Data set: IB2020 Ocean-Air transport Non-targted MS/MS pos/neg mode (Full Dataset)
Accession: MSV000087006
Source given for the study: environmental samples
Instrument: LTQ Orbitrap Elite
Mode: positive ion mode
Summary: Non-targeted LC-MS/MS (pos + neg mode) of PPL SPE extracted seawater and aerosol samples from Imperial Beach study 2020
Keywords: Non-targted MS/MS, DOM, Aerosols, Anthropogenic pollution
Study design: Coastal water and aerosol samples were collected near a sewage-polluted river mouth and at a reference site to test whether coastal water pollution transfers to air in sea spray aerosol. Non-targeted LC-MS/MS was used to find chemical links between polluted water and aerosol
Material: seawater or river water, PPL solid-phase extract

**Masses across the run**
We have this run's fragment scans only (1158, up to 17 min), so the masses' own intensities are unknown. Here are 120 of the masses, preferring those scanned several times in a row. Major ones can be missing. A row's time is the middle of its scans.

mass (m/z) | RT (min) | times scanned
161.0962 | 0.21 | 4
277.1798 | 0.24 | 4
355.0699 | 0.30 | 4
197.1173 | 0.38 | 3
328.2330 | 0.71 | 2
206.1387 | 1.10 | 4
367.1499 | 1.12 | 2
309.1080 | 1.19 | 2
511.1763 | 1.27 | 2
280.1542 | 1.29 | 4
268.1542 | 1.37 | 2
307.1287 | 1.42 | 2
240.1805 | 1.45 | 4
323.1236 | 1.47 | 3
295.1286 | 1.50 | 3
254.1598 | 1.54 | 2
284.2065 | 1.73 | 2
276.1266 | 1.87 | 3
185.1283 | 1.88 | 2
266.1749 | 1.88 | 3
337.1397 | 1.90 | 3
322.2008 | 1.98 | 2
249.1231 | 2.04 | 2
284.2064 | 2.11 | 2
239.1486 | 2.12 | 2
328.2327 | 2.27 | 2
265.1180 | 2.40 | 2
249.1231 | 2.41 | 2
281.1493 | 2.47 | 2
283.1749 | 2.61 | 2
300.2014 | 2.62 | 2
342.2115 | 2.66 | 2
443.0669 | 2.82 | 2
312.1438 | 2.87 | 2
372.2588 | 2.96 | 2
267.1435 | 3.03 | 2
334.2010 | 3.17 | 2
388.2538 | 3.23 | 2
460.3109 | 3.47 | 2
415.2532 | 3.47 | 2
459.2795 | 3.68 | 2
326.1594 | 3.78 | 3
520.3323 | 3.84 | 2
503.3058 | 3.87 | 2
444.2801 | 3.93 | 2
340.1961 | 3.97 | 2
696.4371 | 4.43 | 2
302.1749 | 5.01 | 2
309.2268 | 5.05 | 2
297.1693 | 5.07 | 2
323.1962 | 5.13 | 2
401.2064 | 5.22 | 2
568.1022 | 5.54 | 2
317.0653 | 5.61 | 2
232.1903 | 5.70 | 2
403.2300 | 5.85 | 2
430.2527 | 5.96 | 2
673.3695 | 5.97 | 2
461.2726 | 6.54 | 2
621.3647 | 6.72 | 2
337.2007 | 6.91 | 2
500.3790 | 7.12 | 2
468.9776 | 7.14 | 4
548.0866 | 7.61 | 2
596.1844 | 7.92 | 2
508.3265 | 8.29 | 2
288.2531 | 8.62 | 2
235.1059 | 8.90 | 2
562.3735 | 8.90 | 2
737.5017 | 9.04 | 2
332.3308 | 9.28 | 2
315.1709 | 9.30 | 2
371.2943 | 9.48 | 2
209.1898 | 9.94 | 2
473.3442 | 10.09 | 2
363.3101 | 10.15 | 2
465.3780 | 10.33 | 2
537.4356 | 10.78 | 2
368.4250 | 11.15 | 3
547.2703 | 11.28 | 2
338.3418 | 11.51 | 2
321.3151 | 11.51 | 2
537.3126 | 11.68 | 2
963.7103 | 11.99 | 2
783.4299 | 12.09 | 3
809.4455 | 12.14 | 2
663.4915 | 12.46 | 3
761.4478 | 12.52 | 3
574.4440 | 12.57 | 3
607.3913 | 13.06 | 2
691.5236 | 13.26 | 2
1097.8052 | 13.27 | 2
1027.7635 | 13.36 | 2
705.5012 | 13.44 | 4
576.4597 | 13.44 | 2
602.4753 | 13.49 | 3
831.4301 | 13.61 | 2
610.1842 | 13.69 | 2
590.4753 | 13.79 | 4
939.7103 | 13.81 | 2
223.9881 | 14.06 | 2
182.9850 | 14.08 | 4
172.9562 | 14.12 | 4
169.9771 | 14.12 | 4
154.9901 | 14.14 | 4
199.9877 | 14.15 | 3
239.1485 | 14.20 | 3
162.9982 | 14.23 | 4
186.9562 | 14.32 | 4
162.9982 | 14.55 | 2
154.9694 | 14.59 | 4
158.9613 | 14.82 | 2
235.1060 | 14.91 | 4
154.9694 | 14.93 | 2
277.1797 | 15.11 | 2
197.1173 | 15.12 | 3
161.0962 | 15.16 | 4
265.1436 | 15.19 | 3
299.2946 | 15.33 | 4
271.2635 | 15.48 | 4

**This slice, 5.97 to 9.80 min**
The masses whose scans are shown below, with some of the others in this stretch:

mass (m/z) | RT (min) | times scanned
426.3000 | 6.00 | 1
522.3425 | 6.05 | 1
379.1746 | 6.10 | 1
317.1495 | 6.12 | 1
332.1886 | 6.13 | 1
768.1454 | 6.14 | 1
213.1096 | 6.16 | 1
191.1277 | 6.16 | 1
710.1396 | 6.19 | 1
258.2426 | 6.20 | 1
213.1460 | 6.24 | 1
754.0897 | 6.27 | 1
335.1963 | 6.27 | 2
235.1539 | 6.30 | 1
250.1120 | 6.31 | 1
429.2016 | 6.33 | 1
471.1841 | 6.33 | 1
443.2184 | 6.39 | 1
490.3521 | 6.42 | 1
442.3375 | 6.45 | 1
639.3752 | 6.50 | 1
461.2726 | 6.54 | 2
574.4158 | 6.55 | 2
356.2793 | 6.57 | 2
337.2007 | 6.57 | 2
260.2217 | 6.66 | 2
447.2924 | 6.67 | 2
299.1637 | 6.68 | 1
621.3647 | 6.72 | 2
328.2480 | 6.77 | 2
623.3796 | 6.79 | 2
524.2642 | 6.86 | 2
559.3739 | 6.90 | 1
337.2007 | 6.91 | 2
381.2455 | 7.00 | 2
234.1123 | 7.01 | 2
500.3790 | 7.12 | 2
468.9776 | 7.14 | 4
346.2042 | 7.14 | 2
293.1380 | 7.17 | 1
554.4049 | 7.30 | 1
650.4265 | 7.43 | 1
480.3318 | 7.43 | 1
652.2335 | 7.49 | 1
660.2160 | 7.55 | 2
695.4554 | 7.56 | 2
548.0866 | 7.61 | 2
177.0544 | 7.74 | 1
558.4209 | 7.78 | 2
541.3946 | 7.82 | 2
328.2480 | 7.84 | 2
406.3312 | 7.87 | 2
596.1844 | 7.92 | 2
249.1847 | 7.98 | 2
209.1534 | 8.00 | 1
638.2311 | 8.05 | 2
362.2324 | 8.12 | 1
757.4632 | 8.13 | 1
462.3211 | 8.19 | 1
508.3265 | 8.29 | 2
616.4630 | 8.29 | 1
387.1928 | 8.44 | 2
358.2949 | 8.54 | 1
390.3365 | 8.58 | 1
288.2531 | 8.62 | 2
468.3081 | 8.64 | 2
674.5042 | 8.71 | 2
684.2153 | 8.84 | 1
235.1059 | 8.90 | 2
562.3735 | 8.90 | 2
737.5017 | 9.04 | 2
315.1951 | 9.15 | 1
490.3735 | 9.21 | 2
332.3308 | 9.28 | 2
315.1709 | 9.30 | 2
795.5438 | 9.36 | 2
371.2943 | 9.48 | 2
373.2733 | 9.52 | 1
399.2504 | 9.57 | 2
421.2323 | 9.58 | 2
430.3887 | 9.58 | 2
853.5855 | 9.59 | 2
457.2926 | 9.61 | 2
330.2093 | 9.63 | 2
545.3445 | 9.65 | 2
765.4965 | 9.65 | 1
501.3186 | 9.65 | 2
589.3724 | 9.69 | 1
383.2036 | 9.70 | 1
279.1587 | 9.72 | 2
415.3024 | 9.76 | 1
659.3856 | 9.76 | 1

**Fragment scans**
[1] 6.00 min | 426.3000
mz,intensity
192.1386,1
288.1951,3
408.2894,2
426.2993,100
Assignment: Ion formula C27H40NO3+; adduct and structure open. (p = 0.99).
Fragment ions: 288.1951 C18H26NO2+; 426.2993 C27H40NO3+ (precursor)

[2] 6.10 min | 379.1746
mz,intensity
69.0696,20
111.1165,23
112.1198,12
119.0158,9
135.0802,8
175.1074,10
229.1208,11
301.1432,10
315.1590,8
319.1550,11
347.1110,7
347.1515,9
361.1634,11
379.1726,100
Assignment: Likely formula C20H26O7 ([M+H]+, ion C20H27O7+).

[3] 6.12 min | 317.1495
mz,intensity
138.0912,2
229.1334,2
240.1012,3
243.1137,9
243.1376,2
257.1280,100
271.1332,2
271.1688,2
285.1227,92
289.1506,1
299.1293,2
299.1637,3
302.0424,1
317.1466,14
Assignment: Likely formula C17H20N2O4 ([M+H]+, ion C17H21N2O4+). (p = 0.83).
Fragment ions: 257.1280 C15H17N2O2+ loss of C2H4O2; 285.1227 C16H17N2O3+ loss of CH4O; 317.1466 C17H21N2O4+ (precursor)

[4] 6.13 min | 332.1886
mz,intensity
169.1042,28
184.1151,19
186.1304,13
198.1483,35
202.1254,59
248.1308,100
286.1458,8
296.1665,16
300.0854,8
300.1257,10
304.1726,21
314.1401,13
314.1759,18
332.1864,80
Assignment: Likely formula C16H29NO4S ([M+H]+, ion C16H30NO4S+). (p = 0.89).
Fragment ions: 169.1042 C10H17S+; 184.1151 C10H18NS+; 186.1304 C10H20NS+; 198.1483 C11H20NO2+; 202.1254 C10H20NOS+; 248.1308 C11H22NO3S+ loss of C5H8O; 286.1458 C14H24NO3S+ loss of C2H6O; 296.1665 C16H26NO2S+ loss of 2 H2O; 332.1864 C16H30NO4S+ (precursor)

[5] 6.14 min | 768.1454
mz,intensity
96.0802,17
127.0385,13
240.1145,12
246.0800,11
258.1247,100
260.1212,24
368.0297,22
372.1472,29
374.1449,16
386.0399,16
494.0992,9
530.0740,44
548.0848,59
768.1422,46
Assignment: By mass alone: 127.0385 C6H7O3+, 96.0802 C6H10N+.

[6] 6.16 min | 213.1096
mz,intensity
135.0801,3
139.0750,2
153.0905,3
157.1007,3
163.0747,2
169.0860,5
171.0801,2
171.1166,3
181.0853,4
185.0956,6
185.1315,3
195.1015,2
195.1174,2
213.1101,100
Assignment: Ion formula C9H18NaO4+; adduct and structure open. Another ion of the same compound would help confirm this.

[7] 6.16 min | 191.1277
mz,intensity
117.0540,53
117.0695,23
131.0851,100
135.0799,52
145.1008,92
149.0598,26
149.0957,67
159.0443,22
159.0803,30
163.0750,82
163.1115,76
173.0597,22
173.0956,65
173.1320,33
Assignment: Ion formula C9H19O4+; adduct and structure open. A better scan would help confirm this.

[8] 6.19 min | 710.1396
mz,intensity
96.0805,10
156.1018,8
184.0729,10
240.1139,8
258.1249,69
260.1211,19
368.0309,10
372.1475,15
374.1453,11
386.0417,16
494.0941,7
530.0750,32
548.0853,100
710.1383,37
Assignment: Losses from the precursor: C6H10O5 to 548.0853, C6H12O6 to 530.0750. By mass alone: 96.0805 C6H10N+.

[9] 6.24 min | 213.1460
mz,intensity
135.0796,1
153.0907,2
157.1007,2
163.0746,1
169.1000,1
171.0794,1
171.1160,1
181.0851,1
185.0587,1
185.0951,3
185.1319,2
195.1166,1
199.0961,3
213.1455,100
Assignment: By mass alone: 153.0907 C9H13O2+.

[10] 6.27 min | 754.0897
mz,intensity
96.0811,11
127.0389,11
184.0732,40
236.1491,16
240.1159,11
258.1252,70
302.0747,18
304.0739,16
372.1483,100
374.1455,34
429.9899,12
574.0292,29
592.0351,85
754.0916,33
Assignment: Losses from the precursor: C6H10O5 to 592.0351. By mass alone: 127.0389 C6H7O3+.

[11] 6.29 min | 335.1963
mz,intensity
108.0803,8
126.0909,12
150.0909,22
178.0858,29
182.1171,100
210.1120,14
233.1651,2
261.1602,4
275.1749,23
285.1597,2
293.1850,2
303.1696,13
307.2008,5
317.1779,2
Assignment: Likely formula C18H26N2O4 ([M+H]+, ion C18H27N2O4+). (p = 0.85).
Fragment ions: 108.0803 C7H10N+; 126.0909 C7H12NO+; 150.0909 C9H12NO+; 178.0858 C10H12NO2+; 182.1171 C10H16NO2+; 210.1120 C11H16NO3+; 275.1749 C16H23N2O2+ loss of C2H4O2; 303.1696 C17H23N2O3+ loss of CH4O; 307.2008 C17H27N2O3+ loss of CO

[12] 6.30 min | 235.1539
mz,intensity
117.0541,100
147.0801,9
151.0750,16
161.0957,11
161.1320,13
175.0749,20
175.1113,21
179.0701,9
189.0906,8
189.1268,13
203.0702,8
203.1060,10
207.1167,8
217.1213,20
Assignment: Likely formula C11H22O5 ([M+H]+, ion C11H23O5+). (p = 0.78).
Fragment ions: 117.0541 C5H9O3+; 147.0801 C10H11O+; 151.0750 C9H11O2+

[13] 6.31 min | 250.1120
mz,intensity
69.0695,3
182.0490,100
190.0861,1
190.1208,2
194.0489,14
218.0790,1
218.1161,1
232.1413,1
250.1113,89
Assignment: [M+H]+ of C11H15N5S, probably N-(3-methylbut-2-enyl)-2-methylsulfanyl-7H-purin-6-amine, CSc1nc(NCC=C(C)C)c2[nH]cnc2n1. (p = 0.75).
Fragment ions: 182.0490 C6H8N5S+ loss of C5H8; 194.0489 C7H8N5S+ loss of C4H8; 250.1113 C11H16N5S+ (precursor)
Chance of each structure for C11H15N5S [M+H]+: 0.75 N-(3-methylbut-2-enyl)-2-methylsulfanyl-7H-purin-6-amine, CSc1nc(NCC=C(C)C)c2[nH]cnc2n1; 0.25 not listed

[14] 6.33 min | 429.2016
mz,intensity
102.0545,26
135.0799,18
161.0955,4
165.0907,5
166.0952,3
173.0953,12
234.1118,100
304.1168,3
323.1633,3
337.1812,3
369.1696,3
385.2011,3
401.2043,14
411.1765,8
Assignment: Likely formula C23H28N2O6 ([M+H]+, ion C23H29N2O6+). (p = 0.79).
Fragment ions: 102.0545 C4H8NO2+; 135.0799 C9H11O+; 165.0907 C10H13O2+; 173.0953 C12H13O+; 234.1118 C13H16NO3+; 401.2043 C22H29N2O5+ loss of CO
Chance of each structure for C23H28N2O6 [M+H]+: 0.15 CC(C)(c1ccc(OCC(O)CNC=O)cc1)c1ccc(OCC2CNC(=O)O2)cc1 (in silico); 0.85 not listed

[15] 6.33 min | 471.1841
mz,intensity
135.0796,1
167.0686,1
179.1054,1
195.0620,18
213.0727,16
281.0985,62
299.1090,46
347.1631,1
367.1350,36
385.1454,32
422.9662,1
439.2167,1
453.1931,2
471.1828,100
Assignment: [M+Na]+ of C20H32O11, probably CC(O)CC(=O)OC(C)CC(=O)OC(C)CC(=O)OC(C)CC(=O)OC(C)CC(=O)O. (p = 0.78).
Fragment ions: 195.0620 C8H12NaO4+; 213.0727 C8H14NaO5+; 281.0985 C12H18NaO6+; 299.1090 C12H20NaO7+; 367.1350 C16H24NaO8+; 385.1454 C16H26NaO9+ loss of C4H6O2; 471.1828 C20H32NaO11+ (precursor)
Chance of each structure for C20H32O11 [M+Na]+: 0.78 CC(O)CC(=O)OC(C)CC(=O)OC(C)CC(=O)OC(C)CC(=O)OC(C)CC(=O)O; 0.22 not listed

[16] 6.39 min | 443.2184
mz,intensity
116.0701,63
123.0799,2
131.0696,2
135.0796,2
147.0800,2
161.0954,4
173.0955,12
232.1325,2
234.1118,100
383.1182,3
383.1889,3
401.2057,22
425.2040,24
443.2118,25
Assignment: Ion formula C24H31N2O6+; adduct and structure open. (p = 0.99). Likely class: Benzene and substituted derivatives.
Fragment ions: 116.0701 C5H10NO2+; 173.0955 C12H13O+; 234.1118 C13H16NO3+; 401.2057 C22H29N2O5+ loss of C2H2O; 425.2040 C24H29N2O5+ loss of H2O; 443.2118 C24H31N2O6+ (precursor)

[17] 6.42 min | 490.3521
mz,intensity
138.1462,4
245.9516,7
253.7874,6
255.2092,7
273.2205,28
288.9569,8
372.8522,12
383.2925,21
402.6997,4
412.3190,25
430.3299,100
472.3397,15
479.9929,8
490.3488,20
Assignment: Likely formula C29H47NO5 ([M+H]+, ion C29H48NO5+). (p = 0.90). Likely class: Steroids and steroid derivatives.
Fragment ions: 255.2092 C19H27+; 273.2205 C19H29O+; 383.2925 C26H39O2+; 412.3190 C27H42NO2+ loss of C2H6O3; 430.3299 C27H44NO3+ loss of C2H4O2; 472.3397 C29H46NO4+ loss of H2O; 490.3488 C29H48NO5+ (precursor)
Chance of each structure for C29H47NO5 [M+H]+: 0.17 CC(=O)OC1CC(CO)CNC12OC1CC3C4CCC5CC(O)CCC5(C)C4CCC3(C)C1C2C (in silico); 0.83 not listed

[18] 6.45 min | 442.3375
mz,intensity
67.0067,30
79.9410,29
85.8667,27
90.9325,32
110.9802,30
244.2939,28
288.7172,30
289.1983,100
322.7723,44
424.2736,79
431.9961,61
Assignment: Tentative composition C21H48NO8+. A better scan would help confirm this.

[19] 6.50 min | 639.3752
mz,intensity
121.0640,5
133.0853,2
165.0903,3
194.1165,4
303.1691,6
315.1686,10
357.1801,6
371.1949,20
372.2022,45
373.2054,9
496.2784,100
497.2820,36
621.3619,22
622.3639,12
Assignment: Tentative composition C35H51N4O7+. (p = 0.68).
Fragment ions: 121.0640 C8H9O+; 303.1691 C17H23N2O3+; 315.1686 C18H23N2O3+; 357.1801 C20H25N2O4+; 371.1949 C21H27N2O4+; 372.2022 C21H28N2O4+•; 496.2784 C28H38N3O5+; 621.3619 C35H49N4O6+ loss of H2O

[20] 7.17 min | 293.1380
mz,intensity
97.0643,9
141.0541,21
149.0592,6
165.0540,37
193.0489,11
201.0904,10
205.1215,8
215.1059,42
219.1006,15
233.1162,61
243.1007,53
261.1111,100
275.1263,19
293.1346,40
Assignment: Ion formula C16H21O5+; adduct and structure open. (p = 1.00).
Fragment ions: 97.0643 C6H9O+; 141.0541 C7H9O3+; 149.0592 C9H9O2+; 165.0540 C9H9O3+; 193.0489 C10H9O4+; 201.0904 C13H13O2+ loss of C3H8O3; 205.1215 C13H17O2+ loss of C3H4O3; 215.1059 C14H15O2+ loss of C2H6O3; 219.1006 C13H15O3+ loss of C3H6O2; 233.1162 C14H17O3+ loss of C2H4O2; 243.1007 C15H15O3+; 261.1111 C15H17O4+ loss of CH4O; 275.1263 C16H19O4+ loss of H2O; 293.1346 C16H21O5+ (precursor)

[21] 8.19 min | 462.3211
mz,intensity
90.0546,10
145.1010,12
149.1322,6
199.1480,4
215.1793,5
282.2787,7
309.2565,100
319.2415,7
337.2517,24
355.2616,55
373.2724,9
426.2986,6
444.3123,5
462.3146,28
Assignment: Ion formula C27H44NO5+; adduct and structure open. (p = 0.96).
Fragment ions: 90.0546 C3H8NO2+; 145.1010 C11H13+; 149.1322 C11H17+; 215.1793 C16H23+; 282.2787 C18H36NO+; 309.2565 C23H33+; 319.2415 C24H31+; 337.2517 C24H33O+; 355.2616 C24H35O2+; 373.2724 C24H37O3+ loss of C3H7NO2; 426.2986 C27H40NO3+ loss of 2 H2O; 462.3146 C27H44NO5+ (precursor)

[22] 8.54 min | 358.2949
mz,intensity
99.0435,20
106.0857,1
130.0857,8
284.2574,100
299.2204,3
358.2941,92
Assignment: Tentative composition C20H40NO4+. (p = 0.71).
Fragment ions: 99.0435 C5H7O2+; 130.0857 C6H12NO2+; 284.2574 C17H34NO2+ loss of C3H6O2; 358.2941 C20H40NO4+ (precursor)

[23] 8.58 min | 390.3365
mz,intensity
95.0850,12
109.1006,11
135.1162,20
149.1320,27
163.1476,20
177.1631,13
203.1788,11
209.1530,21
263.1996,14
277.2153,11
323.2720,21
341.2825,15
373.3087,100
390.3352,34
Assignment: Ion formula C25H44NO2+; adduct and structure open. (p = 1.00). Likely class: Steroids and steroid derivatives.
Fragment ions: 95.0850 C7H11+; 109.1006 C8H13+; 135.1162 C10H15+; 149.1320 C11H17+; 163.1476 C12H19+; 177.1631 C13H21+; 203.1788 C15H23+; 209.1530 C13H21O2+; 263.1996 C17H27O2+; 277.2153 C18H29O2+; 323.2720 C24H35+; 341.2825 C24H37O+; 373.3087 C25H41O2+ loss of NH3; 390.3352 C25H44NO2+ (precursor)

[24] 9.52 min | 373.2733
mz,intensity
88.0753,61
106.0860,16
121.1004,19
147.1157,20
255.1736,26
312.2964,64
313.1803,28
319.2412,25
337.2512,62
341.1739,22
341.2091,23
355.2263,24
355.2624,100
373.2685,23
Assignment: Ion formula C24H37O3+; adduct and structure open. (p = 1.00). Likely class: Steroids and steroid derivatives.
Fragment ions: 121.1004 C9H13+; 147.1157 C11H15+; 255.1736 C18H23O+; 319.2412 C24H31+ loss of 3 H2O; 337.2512 C24H33O+ loss of 2 H2O; 355.2624 C24H35O2+ loss of H2O; 373.2685 C24H37O3+ (precursor)

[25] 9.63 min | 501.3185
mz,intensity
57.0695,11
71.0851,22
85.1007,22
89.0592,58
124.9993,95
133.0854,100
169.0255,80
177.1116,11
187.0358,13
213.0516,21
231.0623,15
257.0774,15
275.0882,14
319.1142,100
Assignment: [M+H]+ of C23H49O9P; a weak lead is CCCCCCCCCCCCCOCCOCCOCCOCCOCCOP(=O)(O)O or something close to it. (p = 0.51). Likely class: Organic phosphoric acids and derivatives.
Fragment ions: 57.0695 C4H9+; 71.0851 C5H11+; 85.1007 C6H13+; 89.0592 C4H9O2+; 124.9993 C2H6O4P+; 133.0854 C6H13O3+; 169.0255 C4H10O5P+; 177.1116 C8H17O4+; 187.0358 C4H12O6P+; 213.0516 C6H14O6P+; 231.0623 C6H16O7P+; 257.0774 C8H18O7P+; 275.0882 C8H20O8P+; 319.1142 C10H24O9P+
Chance of each structure for C23H49O9P [M+H]+: 0.21 CCCCCCCCCCCCCOCCOCCOCCOCCOCCOP(=O)(O)O; 0.79 not listed

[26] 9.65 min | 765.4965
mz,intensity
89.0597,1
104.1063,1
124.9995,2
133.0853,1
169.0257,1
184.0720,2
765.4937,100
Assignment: By mass alone: 133.0853 C6H13O3+, 104.1063 C5H14NO+, 89.0597 C4H9O2+.

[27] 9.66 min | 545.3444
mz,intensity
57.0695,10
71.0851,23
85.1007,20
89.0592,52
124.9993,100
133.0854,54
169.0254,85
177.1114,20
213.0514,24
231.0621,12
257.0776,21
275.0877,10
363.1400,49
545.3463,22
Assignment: [M+H]+ of C25H53O10P; a weak lead is CCCCCCCCCCCCCOCCOCCOCCOCCOCCOCCOP(=O)(O)O or something close to it. (p = 0.51). Likely class: Organic phosphoric acids and derivatives.
Fragment ions: 57.0695 C4H9+; 71.0851 C5H11+; 85.1007 C6H13+; 89.0592 C4H9O2+; 124.9993 C2H6O4P+; 133.0854 C6H13O3+; 169.0254 C4H10O5P+; 177.1114 C8H17O4+; 213.0514 C6H14O6P+; 231.0621 C6H16O7P+; 257.0776 C8H18O7P+; 275.0877 C8H20O8P+; 363.1400 C12H28O10P+; 545.3463 C25H54O10P+ (precursor)
Chance of each structure for C25H53O10P [M+H]+: 0.18 CCCCCCCCCCCCCOCCOCCOCCOCCOCCOCCOP(=O)(O)O; 0.08 CC(C)CCCCCCCCCCOCCOCCOCCOCCOCCOCCOP(=O)(O)O; 0.74 not listed

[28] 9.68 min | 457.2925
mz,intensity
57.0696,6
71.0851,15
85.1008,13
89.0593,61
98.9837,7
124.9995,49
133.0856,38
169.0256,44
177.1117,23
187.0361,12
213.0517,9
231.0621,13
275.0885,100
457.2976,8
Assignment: [M+H]+ of C21H45O8P; a weak lead is CCCCCCCCCCCCCOCCOCCOCCOCCOP(=O)(O)O or something close to it. (p = 0.51). Likely class: Organic phosphoric acids and derivatives.
Fragment ions: 57.0696 C4H9+; 71.0851 C5H11+; 85.1008 C6H13+; 89.0593 C4H9O2+; 98.9837 H4O4P+; 124.9995 C2H6O4P+; 133.0856 C6H13O3+; 169.0256 C4H10O5P+; 177.1117 C8H17O4+; 187.0361 C4H12O6P+; 213.0517 C6H14O6P+; 231.0621 C6H16O7P+; 275.0885 C8H20O8P+
Chance of each structure for C21H45O8P [M+H]+: 0.32 CCCCCCCCCCCCCOCCOCCOCCOCCOP(=O)(O)O; 0.03 CC(C)CCCCCCCCCCOCCOCCOCCOCCOP(=O)(O)O (in silico); 0.65 not listed

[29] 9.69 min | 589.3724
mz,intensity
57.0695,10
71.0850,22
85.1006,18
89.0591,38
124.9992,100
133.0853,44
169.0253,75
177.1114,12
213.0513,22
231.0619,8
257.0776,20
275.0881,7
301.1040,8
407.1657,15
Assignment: Likely formula C27H57O11P ([M+H]+, ion C27H58O11P+). (p = 0.80). Likely class: Organic phosphoric acids and derivatives.
Fragment ions: 57.0695 C4H9+; 71.0850 C5H11+; 85.1006 C6H13+; 89.0591 C4H9O2+; 124.9992 C2H6O4P+; 133.0853 C6H13O3+; 169.0253 C4H10O5P+; 177.1114 C8H17O4+; 213.0513 C6H14O6P+; 231.0619 C6H16O7P+; 257.0776 C8H18O7P+; 275.0881 C8H20O8P+; 301.1040 C10H22O8P+; 407.1657 C14H32O11P+
Chance of each structure for C27H57O11P [M+H]+: 0.06 CCCCCCCCCCCCCOCCOCCOCCOCCOCCOCCOCCOP(=O)(O)O (in silico); 0.04 CC(C)CCCCCCCCCCOCCOCCOCCOCCOCCOCCOCCOP(=O)(O)O (in silico); 0.90 not listed

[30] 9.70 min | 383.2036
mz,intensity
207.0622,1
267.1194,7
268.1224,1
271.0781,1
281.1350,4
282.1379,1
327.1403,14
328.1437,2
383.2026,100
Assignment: [M+Na]+ of C18H32O7, probably Tributyl citrate, CCCCOC(=O)CC(O)(CC(=O)OCCCC)C(=O)OCCCC. (p = 0.86).
Fragment ions: 207.0622 C9H12NaO4+; 267.1194 C12H20NaO5+; 281.1350 C13H22NaO5+; 327.1403 C14H24NaO7+ loss of C4H8; 383.2026 C18H32NaO7+ (precursor)
Chance of each structure for C18H32O7 [M+Na]+: 0.86 Tributyl citrate, CCCCOC(=O)CC(O)(CC(=O)OCCCC)C(=O)OCCCC; 0.06 tris(2-methylpropyl) 2-hydroxypropane-1,2,3-tricarboxylate, CC(C)COC(=O)CC(O)(CC(=O)OCC(C)C)C(=O)OCC(C)C; 0.08 not listed

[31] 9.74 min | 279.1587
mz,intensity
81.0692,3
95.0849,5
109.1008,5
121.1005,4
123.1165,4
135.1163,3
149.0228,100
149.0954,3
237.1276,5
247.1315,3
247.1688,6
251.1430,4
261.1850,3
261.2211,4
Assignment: Likely formula C16H22O4 ([M+H]+, ion C16H23O4+). (p = 1.00). Likely class: Benzene and substituted derivatives.
Fragment ions: 95.0849 C7H11+; 109.1008 C8H13+; 149.0228 C8H5O3+
Chance of each structure for C16H22O4 [M+H]+: 0.17 Dibutyl phthalate, CCCCOC(=O)c1ccccc1C(=O)OCCCC; 0.09 Octyl hydrogen phthalate, CCCCCCCCOC(=O)c1ccccc1C(=O)O; 0.08 MEHP, CCCCC(CC)COC(=O)c1ccccc1C(=O)O; 0.07 Diisobutyl phthalate, CC(C)COC(=O)c1ccccc1C(=O)OCC(C)C; 0.03 di-sec-butyl phthalate, CCC(C)OC(=O)c1ccccc1C(=O)OC(C)CC; 0.56 not listed

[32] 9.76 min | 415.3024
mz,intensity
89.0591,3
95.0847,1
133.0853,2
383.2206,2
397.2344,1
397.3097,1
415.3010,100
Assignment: [M+Na]+ of C21H44O6; a weak lead is 2-[2-[2-[2-(2-undecoxyethoxy)ethoxy]ethoxy]ethoxy]ethanol, CCCCCCCCCCCOCCOCCOCCOCCOCCO or something close to it. (p = 0.58). Likely class: Organooxygen compounds. Another ion of the same compound would help confirm this.
Fragment ions: 95.0847 C7H11+; 415.3010 C21H44NaO6+ (precursor)

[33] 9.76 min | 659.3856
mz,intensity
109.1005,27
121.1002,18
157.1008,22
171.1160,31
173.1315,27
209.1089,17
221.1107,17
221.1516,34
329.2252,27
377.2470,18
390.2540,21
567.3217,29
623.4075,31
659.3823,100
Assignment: Losses from the precursor: HCl to 623.4075. By mass alone: 173.1315 C13H17+, 171.1160 C13H15+, 157.1008 C12H13+, 121.1002 C9H13+, 109.1005 C8H13+.

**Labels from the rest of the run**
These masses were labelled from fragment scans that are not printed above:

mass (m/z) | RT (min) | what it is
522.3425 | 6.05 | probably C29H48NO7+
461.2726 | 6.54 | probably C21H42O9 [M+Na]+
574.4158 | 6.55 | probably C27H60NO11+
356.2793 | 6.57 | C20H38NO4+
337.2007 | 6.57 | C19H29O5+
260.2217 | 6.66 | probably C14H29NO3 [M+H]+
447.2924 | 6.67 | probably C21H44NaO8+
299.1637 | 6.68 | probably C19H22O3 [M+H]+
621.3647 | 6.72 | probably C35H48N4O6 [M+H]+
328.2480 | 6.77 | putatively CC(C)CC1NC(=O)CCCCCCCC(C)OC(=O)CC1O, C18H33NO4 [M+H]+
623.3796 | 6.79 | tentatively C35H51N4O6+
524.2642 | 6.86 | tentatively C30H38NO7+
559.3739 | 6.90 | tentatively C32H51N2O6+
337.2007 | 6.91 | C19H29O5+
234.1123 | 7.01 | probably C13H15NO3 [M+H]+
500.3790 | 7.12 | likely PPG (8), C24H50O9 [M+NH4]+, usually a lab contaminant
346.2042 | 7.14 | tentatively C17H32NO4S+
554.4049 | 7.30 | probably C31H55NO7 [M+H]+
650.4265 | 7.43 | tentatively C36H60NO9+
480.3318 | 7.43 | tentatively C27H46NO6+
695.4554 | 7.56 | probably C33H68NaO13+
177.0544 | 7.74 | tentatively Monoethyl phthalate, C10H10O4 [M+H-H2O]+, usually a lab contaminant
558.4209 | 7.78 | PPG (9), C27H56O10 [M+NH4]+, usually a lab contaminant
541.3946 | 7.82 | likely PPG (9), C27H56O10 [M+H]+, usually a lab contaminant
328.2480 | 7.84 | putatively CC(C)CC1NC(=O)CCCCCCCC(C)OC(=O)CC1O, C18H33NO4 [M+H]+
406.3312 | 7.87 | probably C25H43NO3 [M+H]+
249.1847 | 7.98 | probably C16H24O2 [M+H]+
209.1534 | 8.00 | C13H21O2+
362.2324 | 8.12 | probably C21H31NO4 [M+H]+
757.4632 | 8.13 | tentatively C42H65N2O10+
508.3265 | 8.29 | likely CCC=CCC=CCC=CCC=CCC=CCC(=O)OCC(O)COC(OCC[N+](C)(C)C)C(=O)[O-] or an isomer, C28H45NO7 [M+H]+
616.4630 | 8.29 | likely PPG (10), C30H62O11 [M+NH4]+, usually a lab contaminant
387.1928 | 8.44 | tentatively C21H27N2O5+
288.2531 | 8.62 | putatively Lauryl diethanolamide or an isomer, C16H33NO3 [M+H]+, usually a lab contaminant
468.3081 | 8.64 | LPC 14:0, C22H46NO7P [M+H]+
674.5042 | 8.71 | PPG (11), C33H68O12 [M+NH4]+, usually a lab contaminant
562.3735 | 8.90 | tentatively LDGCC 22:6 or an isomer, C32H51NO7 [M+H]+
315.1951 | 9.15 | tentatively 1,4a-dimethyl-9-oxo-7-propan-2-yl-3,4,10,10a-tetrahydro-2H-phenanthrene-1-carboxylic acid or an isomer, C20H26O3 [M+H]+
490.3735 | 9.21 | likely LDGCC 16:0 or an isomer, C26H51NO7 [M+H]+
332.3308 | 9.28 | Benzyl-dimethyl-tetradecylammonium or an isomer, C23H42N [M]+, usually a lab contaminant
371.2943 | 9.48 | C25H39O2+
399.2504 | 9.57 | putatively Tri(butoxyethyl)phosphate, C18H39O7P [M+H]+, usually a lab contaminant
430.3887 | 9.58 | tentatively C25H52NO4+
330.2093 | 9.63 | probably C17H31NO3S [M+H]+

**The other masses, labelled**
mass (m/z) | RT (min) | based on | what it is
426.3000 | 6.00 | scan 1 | C27H40NO3+
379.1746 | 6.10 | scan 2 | probably C20H26O7 [M+H]+
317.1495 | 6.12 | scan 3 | probably C17H20N2O4 [M+H]+
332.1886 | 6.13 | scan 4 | probably C16H29NO4S [M+H]+
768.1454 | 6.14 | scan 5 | not assigned
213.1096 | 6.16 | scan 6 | probably C9H18NaO4+
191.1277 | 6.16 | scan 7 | probably C9H19O4+
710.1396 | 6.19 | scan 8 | not assigned
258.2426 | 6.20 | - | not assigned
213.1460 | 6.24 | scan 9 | not assigned
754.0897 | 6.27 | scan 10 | not assigned
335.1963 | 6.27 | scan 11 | probably C18H26N2O4 [M+H]+
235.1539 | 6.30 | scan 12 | probably C11H22O5 [M+H]+
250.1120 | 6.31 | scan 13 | likely N-(3-methylbut-2-enyl)-2-methylsulfanyl-7H-purin-6-amine, C11H15N5S [M+H]+
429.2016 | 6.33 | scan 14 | probably C23H28N2O6 [M+H]+
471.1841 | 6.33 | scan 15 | likely CC(O)CC(=O)OC(C)CC(=O)OC(C)CC(=O)OC(C)CC(=O)OC(C)CC(=O)O, C20H32O11 [M+Na]+
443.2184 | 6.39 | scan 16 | C24H31N2O6+
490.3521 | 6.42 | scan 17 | probably C29H47NO5 [M+H]+
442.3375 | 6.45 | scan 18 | tentatively C21H48NO8+
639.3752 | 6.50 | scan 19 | tentatively C35H51N4O7+
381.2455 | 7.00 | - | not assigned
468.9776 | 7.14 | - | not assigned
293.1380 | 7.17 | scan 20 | C16H21O5+
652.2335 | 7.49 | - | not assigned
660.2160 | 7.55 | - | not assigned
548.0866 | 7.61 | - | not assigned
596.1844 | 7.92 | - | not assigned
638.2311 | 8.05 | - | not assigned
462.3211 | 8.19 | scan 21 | C27H44NO5+
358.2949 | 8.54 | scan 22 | tentatively C20H40NO4+
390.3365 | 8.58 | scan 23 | C25H44NO2+
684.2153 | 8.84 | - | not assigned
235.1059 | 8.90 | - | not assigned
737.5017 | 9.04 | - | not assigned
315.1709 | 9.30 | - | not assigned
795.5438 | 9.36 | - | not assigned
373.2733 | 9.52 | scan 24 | C24H37O3+
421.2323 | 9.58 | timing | probably [M+Na]+ of the molecule that gives 399.2504 (putatively Tri(butoxyethyl)phosphate), usually a lab contaminant
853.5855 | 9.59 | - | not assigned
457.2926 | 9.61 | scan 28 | tentatively CCCCCCCCCCCCCOCCOCCOCCOCCOP(=O)(O)O or an isomer, C21H45O8P [M+H]+, usually a lab contaminant
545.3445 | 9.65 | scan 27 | tentatively CCCCCCCCCCCCCOCCOCCOCCOCCOCCOCCOP(=O)(O)O or an isomer, C25H53O10P [M+H]+, usually a lab contaminant
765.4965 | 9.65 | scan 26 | not assigned
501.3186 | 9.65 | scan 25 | tentatively CCCCCCCCCCCCCOCCOCCOCCOCCOCCOP(=O)(O)O or an isomer, C23H49O9P [M+H]+, usually a lab contaminant
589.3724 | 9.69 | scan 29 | probably C27H57O11P [M+H]+
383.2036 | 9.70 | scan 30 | likely Tributyl citrate, C18H32O7 [M+Na]+, usually a lab contaminant
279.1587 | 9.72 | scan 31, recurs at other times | probably C16H22O4 [M+H]+ (perhaps background, or a peak's tail)
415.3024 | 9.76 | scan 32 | tentatively 2-[2-[2-[2-(2-undecoxyethoxy)ethoxy]ethoxy]ethoxy]ethanol or an isomer, C21H44O6 [M+Na]+, usually a lab contaminant
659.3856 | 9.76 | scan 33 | not assigned

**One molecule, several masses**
- At 9.57 min, 2 masses probably come from one molecule, putatively Tri(butoxyethyl)phosphate (C18H39O7P), usually a lab contaminant: 399.2504 [M+H]+ and 421.2323 [M+Na]+.